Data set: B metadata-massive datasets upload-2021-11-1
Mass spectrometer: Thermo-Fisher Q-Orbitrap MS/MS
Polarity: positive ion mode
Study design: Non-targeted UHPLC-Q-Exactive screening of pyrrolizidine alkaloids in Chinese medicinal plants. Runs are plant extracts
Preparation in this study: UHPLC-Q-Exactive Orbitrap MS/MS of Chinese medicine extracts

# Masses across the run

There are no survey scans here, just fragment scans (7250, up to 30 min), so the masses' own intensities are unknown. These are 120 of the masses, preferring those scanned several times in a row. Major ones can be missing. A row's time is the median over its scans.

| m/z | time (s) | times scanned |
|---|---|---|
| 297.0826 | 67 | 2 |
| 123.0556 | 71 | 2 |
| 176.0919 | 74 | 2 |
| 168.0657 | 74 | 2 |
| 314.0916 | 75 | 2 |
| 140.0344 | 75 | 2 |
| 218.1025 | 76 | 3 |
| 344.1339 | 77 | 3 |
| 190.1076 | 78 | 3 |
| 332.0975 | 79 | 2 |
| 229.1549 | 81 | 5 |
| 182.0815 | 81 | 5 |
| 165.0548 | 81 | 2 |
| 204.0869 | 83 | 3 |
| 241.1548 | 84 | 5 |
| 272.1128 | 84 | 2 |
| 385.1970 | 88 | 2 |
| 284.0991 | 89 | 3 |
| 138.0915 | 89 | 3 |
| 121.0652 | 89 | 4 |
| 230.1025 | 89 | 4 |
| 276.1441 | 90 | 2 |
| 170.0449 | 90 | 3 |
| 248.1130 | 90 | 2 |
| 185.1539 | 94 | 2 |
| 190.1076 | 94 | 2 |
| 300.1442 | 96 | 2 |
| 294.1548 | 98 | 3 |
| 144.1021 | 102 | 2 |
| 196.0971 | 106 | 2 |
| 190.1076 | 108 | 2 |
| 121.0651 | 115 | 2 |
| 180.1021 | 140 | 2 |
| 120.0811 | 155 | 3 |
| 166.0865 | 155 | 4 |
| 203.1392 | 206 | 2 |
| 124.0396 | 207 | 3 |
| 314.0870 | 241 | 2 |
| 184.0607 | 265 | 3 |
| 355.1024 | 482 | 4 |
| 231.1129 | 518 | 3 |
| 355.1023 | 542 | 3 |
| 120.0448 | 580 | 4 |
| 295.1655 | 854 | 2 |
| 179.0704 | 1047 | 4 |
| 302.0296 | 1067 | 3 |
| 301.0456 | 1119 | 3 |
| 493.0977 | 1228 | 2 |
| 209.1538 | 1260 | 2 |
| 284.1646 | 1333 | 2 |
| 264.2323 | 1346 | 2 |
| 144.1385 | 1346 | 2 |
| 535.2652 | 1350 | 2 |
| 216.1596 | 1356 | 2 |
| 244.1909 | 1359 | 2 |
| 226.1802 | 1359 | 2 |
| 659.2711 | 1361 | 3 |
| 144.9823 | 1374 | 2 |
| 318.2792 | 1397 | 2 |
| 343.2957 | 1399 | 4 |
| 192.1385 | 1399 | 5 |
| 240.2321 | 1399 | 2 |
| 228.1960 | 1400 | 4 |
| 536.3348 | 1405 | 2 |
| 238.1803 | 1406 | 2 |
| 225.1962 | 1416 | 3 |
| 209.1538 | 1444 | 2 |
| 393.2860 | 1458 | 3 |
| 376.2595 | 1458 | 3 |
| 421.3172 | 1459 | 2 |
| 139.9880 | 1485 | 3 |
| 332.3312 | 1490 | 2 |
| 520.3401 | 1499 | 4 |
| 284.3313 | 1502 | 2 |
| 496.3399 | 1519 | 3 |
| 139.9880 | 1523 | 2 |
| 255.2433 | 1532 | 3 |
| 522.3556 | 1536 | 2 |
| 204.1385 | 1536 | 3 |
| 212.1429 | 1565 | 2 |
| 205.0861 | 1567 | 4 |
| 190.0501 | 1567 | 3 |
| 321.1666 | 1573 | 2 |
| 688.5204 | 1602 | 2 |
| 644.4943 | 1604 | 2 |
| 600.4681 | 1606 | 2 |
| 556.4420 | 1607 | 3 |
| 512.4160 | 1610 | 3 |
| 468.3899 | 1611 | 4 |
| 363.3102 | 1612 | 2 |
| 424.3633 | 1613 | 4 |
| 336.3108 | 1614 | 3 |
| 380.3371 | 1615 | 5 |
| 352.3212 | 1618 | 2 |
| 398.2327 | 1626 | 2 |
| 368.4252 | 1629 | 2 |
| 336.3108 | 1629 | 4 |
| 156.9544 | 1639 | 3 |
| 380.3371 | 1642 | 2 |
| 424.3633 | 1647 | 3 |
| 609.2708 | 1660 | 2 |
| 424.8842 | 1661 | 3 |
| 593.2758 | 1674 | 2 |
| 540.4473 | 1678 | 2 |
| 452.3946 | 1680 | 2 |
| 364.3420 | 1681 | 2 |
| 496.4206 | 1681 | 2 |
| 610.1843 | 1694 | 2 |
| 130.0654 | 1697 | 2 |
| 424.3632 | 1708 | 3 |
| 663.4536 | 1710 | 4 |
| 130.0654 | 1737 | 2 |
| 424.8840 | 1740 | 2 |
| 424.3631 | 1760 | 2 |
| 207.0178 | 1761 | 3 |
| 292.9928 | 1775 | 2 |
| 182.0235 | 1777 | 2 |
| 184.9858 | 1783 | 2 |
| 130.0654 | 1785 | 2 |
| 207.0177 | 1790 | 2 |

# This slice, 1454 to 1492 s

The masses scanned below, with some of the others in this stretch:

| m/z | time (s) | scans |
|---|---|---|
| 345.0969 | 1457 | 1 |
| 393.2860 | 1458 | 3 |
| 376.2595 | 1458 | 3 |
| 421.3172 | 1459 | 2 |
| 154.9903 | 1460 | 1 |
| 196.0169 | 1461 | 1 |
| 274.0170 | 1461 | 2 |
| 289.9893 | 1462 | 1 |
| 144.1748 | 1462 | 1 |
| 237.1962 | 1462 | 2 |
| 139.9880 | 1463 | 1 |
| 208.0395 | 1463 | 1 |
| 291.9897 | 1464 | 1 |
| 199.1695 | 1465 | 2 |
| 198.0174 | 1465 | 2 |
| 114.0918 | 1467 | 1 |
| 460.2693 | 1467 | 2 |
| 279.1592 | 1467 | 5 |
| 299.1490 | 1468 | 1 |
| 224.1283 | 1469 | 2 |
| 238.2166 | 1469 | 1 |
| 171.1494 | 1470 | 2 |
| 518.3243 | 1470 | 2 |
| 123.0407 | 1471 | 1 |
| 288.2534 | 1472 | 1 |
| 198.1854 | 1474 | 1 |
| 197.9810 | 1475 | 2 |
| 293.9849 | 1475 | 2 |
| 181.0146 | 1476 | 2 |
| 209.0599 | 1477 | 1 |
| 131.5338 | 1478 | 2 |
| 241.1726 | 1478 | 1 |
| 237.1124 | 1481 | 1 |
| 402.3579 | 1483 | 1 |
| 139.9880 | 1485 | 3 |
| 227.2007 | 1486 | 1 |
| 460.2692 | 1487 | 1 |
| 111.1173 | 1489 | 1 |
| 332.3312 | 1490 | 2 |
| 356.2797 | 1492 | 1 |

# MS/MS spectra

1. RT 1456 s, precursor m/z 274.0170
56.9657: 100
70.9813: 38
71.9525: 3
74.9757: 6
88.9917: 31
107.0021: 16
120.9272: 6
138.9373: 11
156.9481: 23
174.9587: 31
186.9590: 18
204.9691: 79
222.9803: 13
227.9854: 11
Likely inorganic or metal-containing ion.

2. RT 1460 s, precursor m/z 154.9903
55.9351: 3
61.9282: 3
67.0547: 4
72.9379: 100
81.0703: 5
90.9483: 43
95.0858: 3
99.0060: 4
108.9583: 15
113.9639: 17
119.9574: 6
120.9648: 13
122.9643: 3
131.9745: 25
Likely inorganic or metal-containing ion.

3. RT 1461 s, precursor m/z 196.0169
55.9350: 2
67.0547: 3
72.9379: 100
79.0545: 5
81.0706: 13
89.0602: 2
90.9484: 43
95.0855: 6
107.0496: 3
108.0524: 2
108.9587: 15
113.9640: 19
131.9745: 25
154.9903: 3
Likely inorganic or metal-containing ion.

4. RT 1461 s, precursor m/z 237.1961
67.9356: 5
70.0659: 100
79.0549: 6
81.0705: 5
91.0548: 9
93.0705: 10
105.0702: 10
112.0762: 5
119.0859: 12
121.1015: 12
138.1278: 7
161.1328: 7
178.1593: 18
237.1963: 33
Ion C14H25N2O+, likely [M+H]+ of C14H24N2O; structure open.
Annotated peaks:
70.0659 = C4H8N+
79.0549 = C6H7+
81.0705 = C6H9+
91.0548 = C7H7+
93.0705 = C7H9+
105.0702 = C8H9+
112.0762 = C6H10NO+
119.0859 = C9H11+
121.1015 = C9H13+
138.1278 = C9H16N+ loss of C5H9NO
161.1328 = C12H17+ loss of C2H8N2O
178.1593 = C12H20N+ loss of C2H5NO
237.1963 = C14H25N2O+ precursor

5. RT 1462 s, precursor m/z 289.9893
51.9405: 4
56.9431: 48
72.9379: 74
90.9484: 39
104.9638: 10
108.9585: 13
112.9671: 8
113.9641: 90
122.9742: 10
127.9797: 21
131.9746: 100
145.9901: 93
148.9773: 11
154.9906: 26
Likely inorganic or metal-containing ion.

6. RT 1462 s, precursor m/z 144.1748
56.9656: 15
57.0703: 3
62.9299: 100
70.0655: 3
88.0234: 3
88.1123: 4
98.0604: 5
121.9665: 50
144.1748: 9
Ion formula probably C9H22N+. This spectrum alone may not be enough to confirm it. Some main peaks are unassigned, so the spectrum may be mixed.

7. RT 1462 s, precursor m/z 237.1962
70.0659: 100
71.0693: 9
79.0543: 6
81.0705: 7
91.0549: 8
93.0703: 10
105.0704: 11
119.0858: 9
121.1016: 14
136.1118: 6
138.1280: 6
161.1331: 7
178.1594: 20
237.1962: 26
Ion C14H25N2O+, likely [M+H]+ of C14H24N2O; structure open.
Annotated peaks:
70.0659 = C4H8N+
79.0543 = C6H7+
81.0705 = C6H9+
91.0549 = C7H7+
93.0703 = C7H9+
105.0704 = C8H9+
119.0858 = C9H11+
121.1016 = C9H13+
136.1118 = C9H14N+
138.1280 = C9H16N+ loss of C5H9NO
161.1331 = C12H17+ loss of C2H8N2O
178.1594 = C12H20N+ loss of C2H5NO
237.1962 = C14H25N2O+ precursor

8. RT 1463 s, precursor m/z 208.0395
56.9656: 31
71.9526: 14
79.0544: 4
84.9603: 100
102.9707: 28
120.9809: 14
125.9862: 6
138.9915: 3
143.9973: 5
Likely inorganic or metal-containing ion.

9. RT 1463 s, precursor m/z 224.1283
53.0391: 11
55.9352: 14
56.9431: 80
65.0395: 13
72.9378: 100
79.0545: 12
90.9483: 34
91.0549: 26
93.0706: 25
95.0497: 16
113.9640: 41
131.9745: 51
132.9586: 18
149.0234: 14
Composition C12H18NO3+; not identified further. Some main peaks are unassigned, so the spectrum may be mixed.

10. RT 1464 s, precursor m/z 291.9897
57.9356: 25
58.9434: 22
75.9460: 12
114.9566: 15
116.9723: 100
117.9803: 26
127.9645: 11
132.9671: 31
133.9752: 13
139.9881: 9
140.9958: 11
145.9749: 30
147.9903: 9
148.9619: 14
Likely inorganic or metal-containing ion.

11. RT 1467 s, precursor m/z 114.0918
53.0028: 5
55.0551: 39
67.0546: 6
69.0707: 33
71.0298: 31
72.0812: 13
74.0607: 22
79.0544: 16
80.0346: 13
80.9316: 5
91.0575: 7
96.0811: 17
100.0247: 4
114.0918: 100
Ion C6H12NO+, likely [M+H]+ of C6H11NO; structure open.
Annotated peaks:
53.0028 = C3HO+
55.0551 = C4H7+ loss of C2H5NO
67.0546 = C5H7+ loss of CH5NO
69.0707 = C5H9+ loss of CH3NO
72.0812 = C4H10N+ loss of C2H2O
74.0607 = C3H8NO+ loss of C3H4
79.0544 = C6H7+ loss of H2O + NH3
96.0811 = C6H10N+ loss of H2O
114.0918 = C6H12NO+ precursor
Candidates for C6H11NO [M+H]+, with the chance of each:
Caprolactam, OC1=NCCCCC1: 0.50
not listed: 0.50

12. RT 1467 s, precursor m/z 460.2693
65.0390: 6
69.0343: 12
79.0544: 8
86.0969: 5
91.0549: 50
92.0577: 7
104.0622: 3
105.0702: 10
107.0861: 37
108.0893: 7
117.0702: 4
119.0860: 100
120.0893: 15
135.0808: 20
Candidate ion formulas, none certain: C26H38NO6+ 0.76. Under C26H38NO6+: peaks explained: 135.0808 C9H11O+, 119.0860 C9H11+, 107.0861 C8H11+, 105.0702 C8H9+, 91.0549 C7H7+, 86.0969 C5H12N+, 79.0544 C6H7+, 69.0343 C4H5O+, 65.0390 C5H5+. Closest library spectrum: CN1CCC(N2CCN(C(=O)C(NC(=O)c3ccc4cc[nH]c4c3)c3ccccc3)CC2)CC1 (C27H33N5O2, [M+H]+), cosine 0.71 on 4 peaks; too weak to name it.

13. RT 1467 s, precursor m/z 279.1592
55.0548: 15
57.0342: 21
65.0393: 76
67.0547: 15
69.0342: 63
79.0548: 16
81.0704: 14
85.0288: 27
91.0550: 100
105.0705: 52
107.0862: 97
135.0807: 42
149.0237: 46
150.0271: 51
Ion C16H23O4+, likely [M+H]+ of C16H22O4; structure open.
Annotated peaks:
55.0548 = C4H7+
57.0342 = C3H5O+
65.0393 = C5H5+
67.0547 = C5H7+
69.0342 = C4H5O+
79.0548 = C6H7+
81.0704 = C6H9+
85.0288 = C4H5O2+
91.0550 = C7H7+
105.0705 = C8H9+
107.0862 = C8H11+
135.0807 = C9H11O+
149.0237 = C8H5O3+
Candidates for C16H22O4 [M+H]+, with the chance of each:
Dibutyl phthalate, CCCCOC(=O)c1ccccc1C(=O)OCCCC: 0.15
not listed: 0.85

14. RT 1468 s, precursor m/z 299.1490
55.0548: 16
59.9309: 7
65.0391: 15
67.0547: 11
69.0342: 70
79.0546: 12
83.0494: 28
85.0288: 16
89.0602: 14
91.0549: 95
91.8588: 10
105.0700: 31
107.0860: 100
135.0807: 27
Ion C15H23O6+, likely [M+H]+ of C15H22O6; structure open.
Annotated peaks:
55.0548 = C4H7+
65.0391 = C5H5+
67.0547 = C5H7+
69.0342 = C4H5O+
79.0546 = C6H7+
83.0494 = C5H7O+
85.0288 = C4H5O2+
89.0602 = C4H9O2+
91.0549 = C7H7+
105.0700 = C8H9+
107.0860 = C8H11+
135.0807 = C9H11O+

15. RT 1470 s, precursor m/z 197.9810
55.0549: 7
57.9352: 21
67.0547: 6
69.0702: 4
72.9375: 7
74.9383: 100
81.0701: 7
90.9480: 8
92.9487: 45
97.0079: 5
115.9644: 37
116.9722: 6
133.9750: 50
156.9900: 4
Likely inorganic or metal-containing ion.

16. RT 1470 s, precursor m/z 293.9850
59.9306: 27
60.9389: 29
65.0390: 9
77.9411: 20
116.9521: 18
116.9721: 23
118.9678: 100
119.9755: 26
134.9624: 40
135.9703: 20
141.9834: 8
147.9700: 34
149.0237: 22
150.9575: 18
Likely inorganic or metal-containing ion.

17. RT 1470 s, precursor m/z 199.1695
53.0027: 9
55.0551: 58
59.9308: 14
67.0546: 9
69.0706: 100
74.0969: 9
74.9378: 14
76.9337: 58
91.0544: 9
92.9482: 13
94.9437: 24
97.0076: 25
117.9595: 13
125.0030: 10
Ion C12H23O2+, likely [M+H]+ of C12H22O2; structure open. Some main peaks are unassigned, so the spectrum may be mixed.

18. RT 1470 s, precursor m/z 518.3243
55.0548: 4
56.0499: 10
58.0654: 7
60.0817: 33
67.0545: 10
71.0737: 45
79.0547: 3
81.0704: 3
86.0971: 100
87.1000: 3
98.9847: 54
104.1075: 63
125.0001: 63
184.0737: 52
Fragments are those of a lysophosphatidylcholine. Mass fits LPC 18:3, C26H48NO7P, as [M+H]+. The chain is known only by its carbons and double bonds.
Annotated peaks:
56.0499 = C3H6N+
58.0654 = C3H8N+
60.0817 = C3H10N+
67.0545 = C5H7+
86.0971 = C5H12N+
98.9847 = H4O4P+
104.1075 = C5H14NO+
125.0001 = C2H6O4P+
184.0737 = C5H15NO4P+

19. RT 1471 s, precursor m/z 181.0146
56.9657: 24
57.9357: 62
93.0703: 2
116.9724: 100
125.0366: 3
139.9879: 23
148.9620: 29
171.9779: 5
Likely inorganic or metal-containing ion.

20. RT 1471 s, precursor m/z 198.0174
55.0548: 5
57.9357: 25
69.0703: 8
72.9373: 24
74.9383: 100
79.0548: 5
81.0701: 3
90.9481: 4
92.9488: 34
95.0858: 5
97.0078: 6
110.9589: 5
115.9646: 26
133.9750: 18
Likely inorganic or metal-containing ion.

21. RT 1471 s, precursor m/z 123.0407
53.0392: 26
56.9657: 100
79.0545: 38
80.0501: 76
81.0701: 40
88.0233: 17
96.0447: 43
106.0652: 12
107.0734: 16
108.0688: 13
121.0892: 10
Formula: undetermined. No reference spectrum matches.

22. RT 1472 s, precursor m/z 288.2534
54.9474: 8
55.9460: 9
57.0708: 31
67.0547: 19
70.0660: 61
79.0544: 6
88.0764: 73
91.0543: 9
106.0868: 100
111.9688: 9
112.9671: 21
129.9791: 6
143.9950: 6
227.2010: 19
[M+H]+ of C16H33NO3: Lauryl diethanolamide, CCCCCCCCCCCC(=O)N(CCO)CCO, or an isomer much like it.
Annotated peaks:
57.0708 = C4H9+
67.0547 = C5H7+
70.0660 = C4H8N+
79.0544 = C6H7+
88.0764 = C4H10NO+
91.0543 = C7H7+
106.0868 = C4H12NO2+
227.2010 = C14H27O2+ loss of C2H7NO
Candidates for C16H33NO3 [M+H]+, with the chance of each:
Lauryl diethanolamide, CCCCCCCCCCCC(=O)N(CCO)CCO: 0.23
not listed: 0.77

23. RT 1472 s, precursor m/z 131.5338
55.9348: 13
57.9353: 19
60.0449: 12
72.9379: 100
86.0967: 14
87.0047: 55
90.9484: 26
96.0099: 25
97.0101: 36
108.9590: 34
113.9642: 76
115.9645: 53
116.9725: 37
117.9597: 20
Formula: undetermined. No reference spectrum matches.

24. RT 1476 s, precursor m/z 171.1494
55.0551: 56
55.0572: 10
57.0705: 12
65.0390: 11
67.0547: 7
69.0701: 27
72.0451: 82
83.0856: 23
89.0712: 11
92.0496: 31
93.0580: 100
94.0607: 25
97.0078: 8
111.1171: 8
Ion C9H19N2O+, likely [M+H]+ of C9H18N2O; structure open.
Annotated peaks:
55.0551 = C4H7+
57.0705 = C4H9+
65.0390 = C5H5+
67.0547 = C5H7+
69.0701 = C5H9+
72.0451 = C3H6NO+ loss of C6H13N
83.0856 = C6H11+ loss of C3H8N2O
89.0712 = C3H9N2O+ loss of C6H10
92.0496 = C6H6N+
93.0580 = C6H7N+•
111.1171 = C8H15+ loss of CH4N2O
Candidates for C9H18N2O [M+H]+, with the chance of each:
3-Cyclohexyl-1,1-dimethylurea, CN(C)C(=O)NC1CCCCC1: 0.47
not listed: 0.53

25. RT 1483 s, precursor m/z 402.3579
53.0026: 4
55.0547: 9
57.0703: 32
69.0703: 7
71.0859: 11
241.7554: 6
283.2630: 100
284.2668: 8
Composition C23H48NO4+; not identified further.
Annotated peaks:
53.0026 = C3HO+
55.0547 = C4H7+
57.0703 = C4H9+
69.0703 = C5H9+
71.0859 = C5H11+
283.2630 = C18H35O2+
Candidates for C23H48NO4 [M]+, with the chance of each:
2-hexadecanoyloxyethyl-bis(2-hydroxyethyl)-methylazanium, CCCCCCCCCCCCCCCC(=O)OCC[N+](C)(CCO)CCO: 0.37
not listed: 0.63

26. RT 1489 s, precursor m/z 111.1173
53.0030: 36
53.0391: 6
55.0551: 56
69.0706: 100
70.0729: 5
Composition C8H15+; not identified further.
Annotated peaks:
53.0391 = C4H5+ loss of C4H10
55.0551 = C4H7+ loss of C4H8
69.0706 = C5H9+ loss of C3H6

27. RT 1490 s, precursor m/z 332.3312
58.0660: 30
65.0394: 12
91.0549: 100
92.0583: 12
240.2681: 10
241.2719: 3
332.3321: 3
[M]+ of C23H42N: Benzyl-dimethyl-tetradecylammonium, CCCCCCCCCCCCCC[N+](C)(C)Cc1ccccc1, or an isomer much like it. Class: Benzene and substituted derivatives.
Annotated peaks:
58.0660 = C3H8N+
65.0394 = C5H5+
91.0549 = C7H7+
332.3321 = C23H42N+ precursor

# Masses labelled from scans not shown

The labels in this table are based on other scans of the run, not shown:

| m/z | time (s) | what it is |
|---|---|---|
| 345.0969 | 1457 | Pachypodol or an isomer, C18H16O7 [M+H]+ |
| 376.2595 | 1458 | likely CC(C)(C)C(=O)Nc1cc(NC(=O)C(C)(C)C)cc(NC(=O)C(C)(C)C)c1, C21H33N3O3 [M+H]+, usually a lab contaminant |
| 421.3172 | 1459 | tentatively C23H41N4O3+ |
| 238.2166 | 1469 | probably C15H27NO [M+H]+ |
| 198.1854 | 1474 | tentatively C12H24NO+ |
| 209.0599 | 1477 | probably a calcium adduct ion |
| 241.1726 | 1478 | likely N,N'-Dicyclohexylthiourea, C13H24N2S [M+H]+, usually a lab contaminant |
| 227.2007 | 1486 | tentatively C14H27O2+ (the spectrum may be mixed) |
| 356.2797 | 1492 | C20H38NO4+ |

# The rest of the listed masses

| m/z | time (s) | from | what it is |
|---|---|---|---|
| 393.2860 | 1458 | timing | probably [M+NH4]+ of the molecule that gives 376.2595 (C21H33N3O3), usually a lab contaminant |
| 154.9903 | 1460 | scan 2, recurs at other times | probably an inorganic or metal-containing ion (perhaps background, or a peak's tail) |
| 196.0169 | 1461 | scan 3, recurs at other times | probably an inorganic or metal-containing ion (perhaps background, or a peak's tail) |
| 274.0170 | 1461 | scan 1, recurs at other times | probably an inorganic or metal-containing ion (perhaps background, or a peak's tail) |
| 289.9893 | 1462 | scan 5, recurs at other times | probably an inorganic or metal-containing ion (perhaps background, or a peak's tail) |
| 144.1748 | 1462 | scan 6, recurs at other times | tentatively C9H22N+ (the spectrum may be mixed) (perhaps background, or a peak's tail) |
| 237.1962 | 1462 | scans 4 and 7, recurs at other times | probably C14H24N2O [M+H]+ (perhaps background, or a peak's tail) |
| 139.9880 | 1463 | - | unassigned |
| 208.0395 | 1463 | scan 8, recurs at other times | probably an inorganic or metal-containing ion (perhaps background, or a peak's tail) |
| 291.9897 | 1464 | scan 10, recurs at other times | probably an inorganic or metal-containing ion (perhaps background, or a peak's tail) |
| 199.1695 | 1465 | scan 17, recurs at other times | probably C12H22O2 [M+H]+ (the spectrum may be mixed) (perhaps background, or a peak's tail) |
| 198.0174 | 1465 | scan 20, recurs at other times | probably an inorganic or metal-containing ion (perhaps background, or a peak's tail) |
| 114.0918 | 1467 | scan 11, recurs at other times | probably C6H11NO [M+H]+ (perhaps background, or a peak's tail) |
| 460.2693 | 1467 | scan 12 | unassigned |
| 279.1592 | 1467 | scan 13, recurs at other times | probably C16H22O4 [M+H]+ (perhaps background, or a peak's tail) |
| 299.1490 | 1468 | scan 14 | probably C15H22O6 [M+H]+ |
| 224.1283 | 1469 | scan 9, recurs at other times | probably C12H18NO3+ (the spectrum may be mixed) (perhaps background, or a peak's tail) |
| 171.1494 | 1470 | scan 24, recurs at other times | probably C9H18N2O [M+H]+ (perhaps background, or a peak's tail) |
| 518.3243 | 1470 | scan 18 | LPC 18:3, C26H48NO7P [M+H]+ |
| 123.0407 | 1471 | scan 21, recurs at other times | unassigned (perhaps background, or a peak's tail) |
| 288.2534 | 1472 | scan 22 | Lauryl diethanolamide or an isomer, C16H33NO3 [M+H]+, usually a lab contaminant |
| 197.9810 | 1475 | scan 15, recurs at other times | probably an inorganic or metal-containing ion (perhaps background, or a peak's tail) |
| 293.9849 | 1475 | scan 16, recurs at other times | probably an inorganic or metal-containing ion (perhaps background, or a peak's tail) |
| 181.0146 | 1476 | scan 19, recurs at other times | probably an inorganic or metal-containing ion (perhaps background, or a peak's tail) |
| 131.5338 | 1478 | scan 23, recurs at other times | unassigned (perhaps background, or a peak's tail) |
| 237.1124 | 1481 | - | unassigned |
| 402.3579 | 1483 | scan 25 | C23H48NO4+ |
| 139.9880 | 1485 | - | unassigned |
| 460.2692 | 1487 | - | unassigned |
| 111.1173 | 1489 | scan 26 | C8H15+ |
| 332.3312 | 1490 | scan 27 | Benzyl-dimethyl-tetradecylammonium or an isomer, C23H42N [M]+, usually a lab contaminant |

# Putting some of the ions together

- At 1458 s, 2 masses probably come from one molecule, likely CC(C)(C)C(=O)Nc1cc(NC(=O)C(C)(C)C)cc(NC(=O)C(C)(C)C)c1 (C21H33N3O3), usually a lab contaminant: 376.2595 [M+H]+ and 393.2860 [M+NH4]+.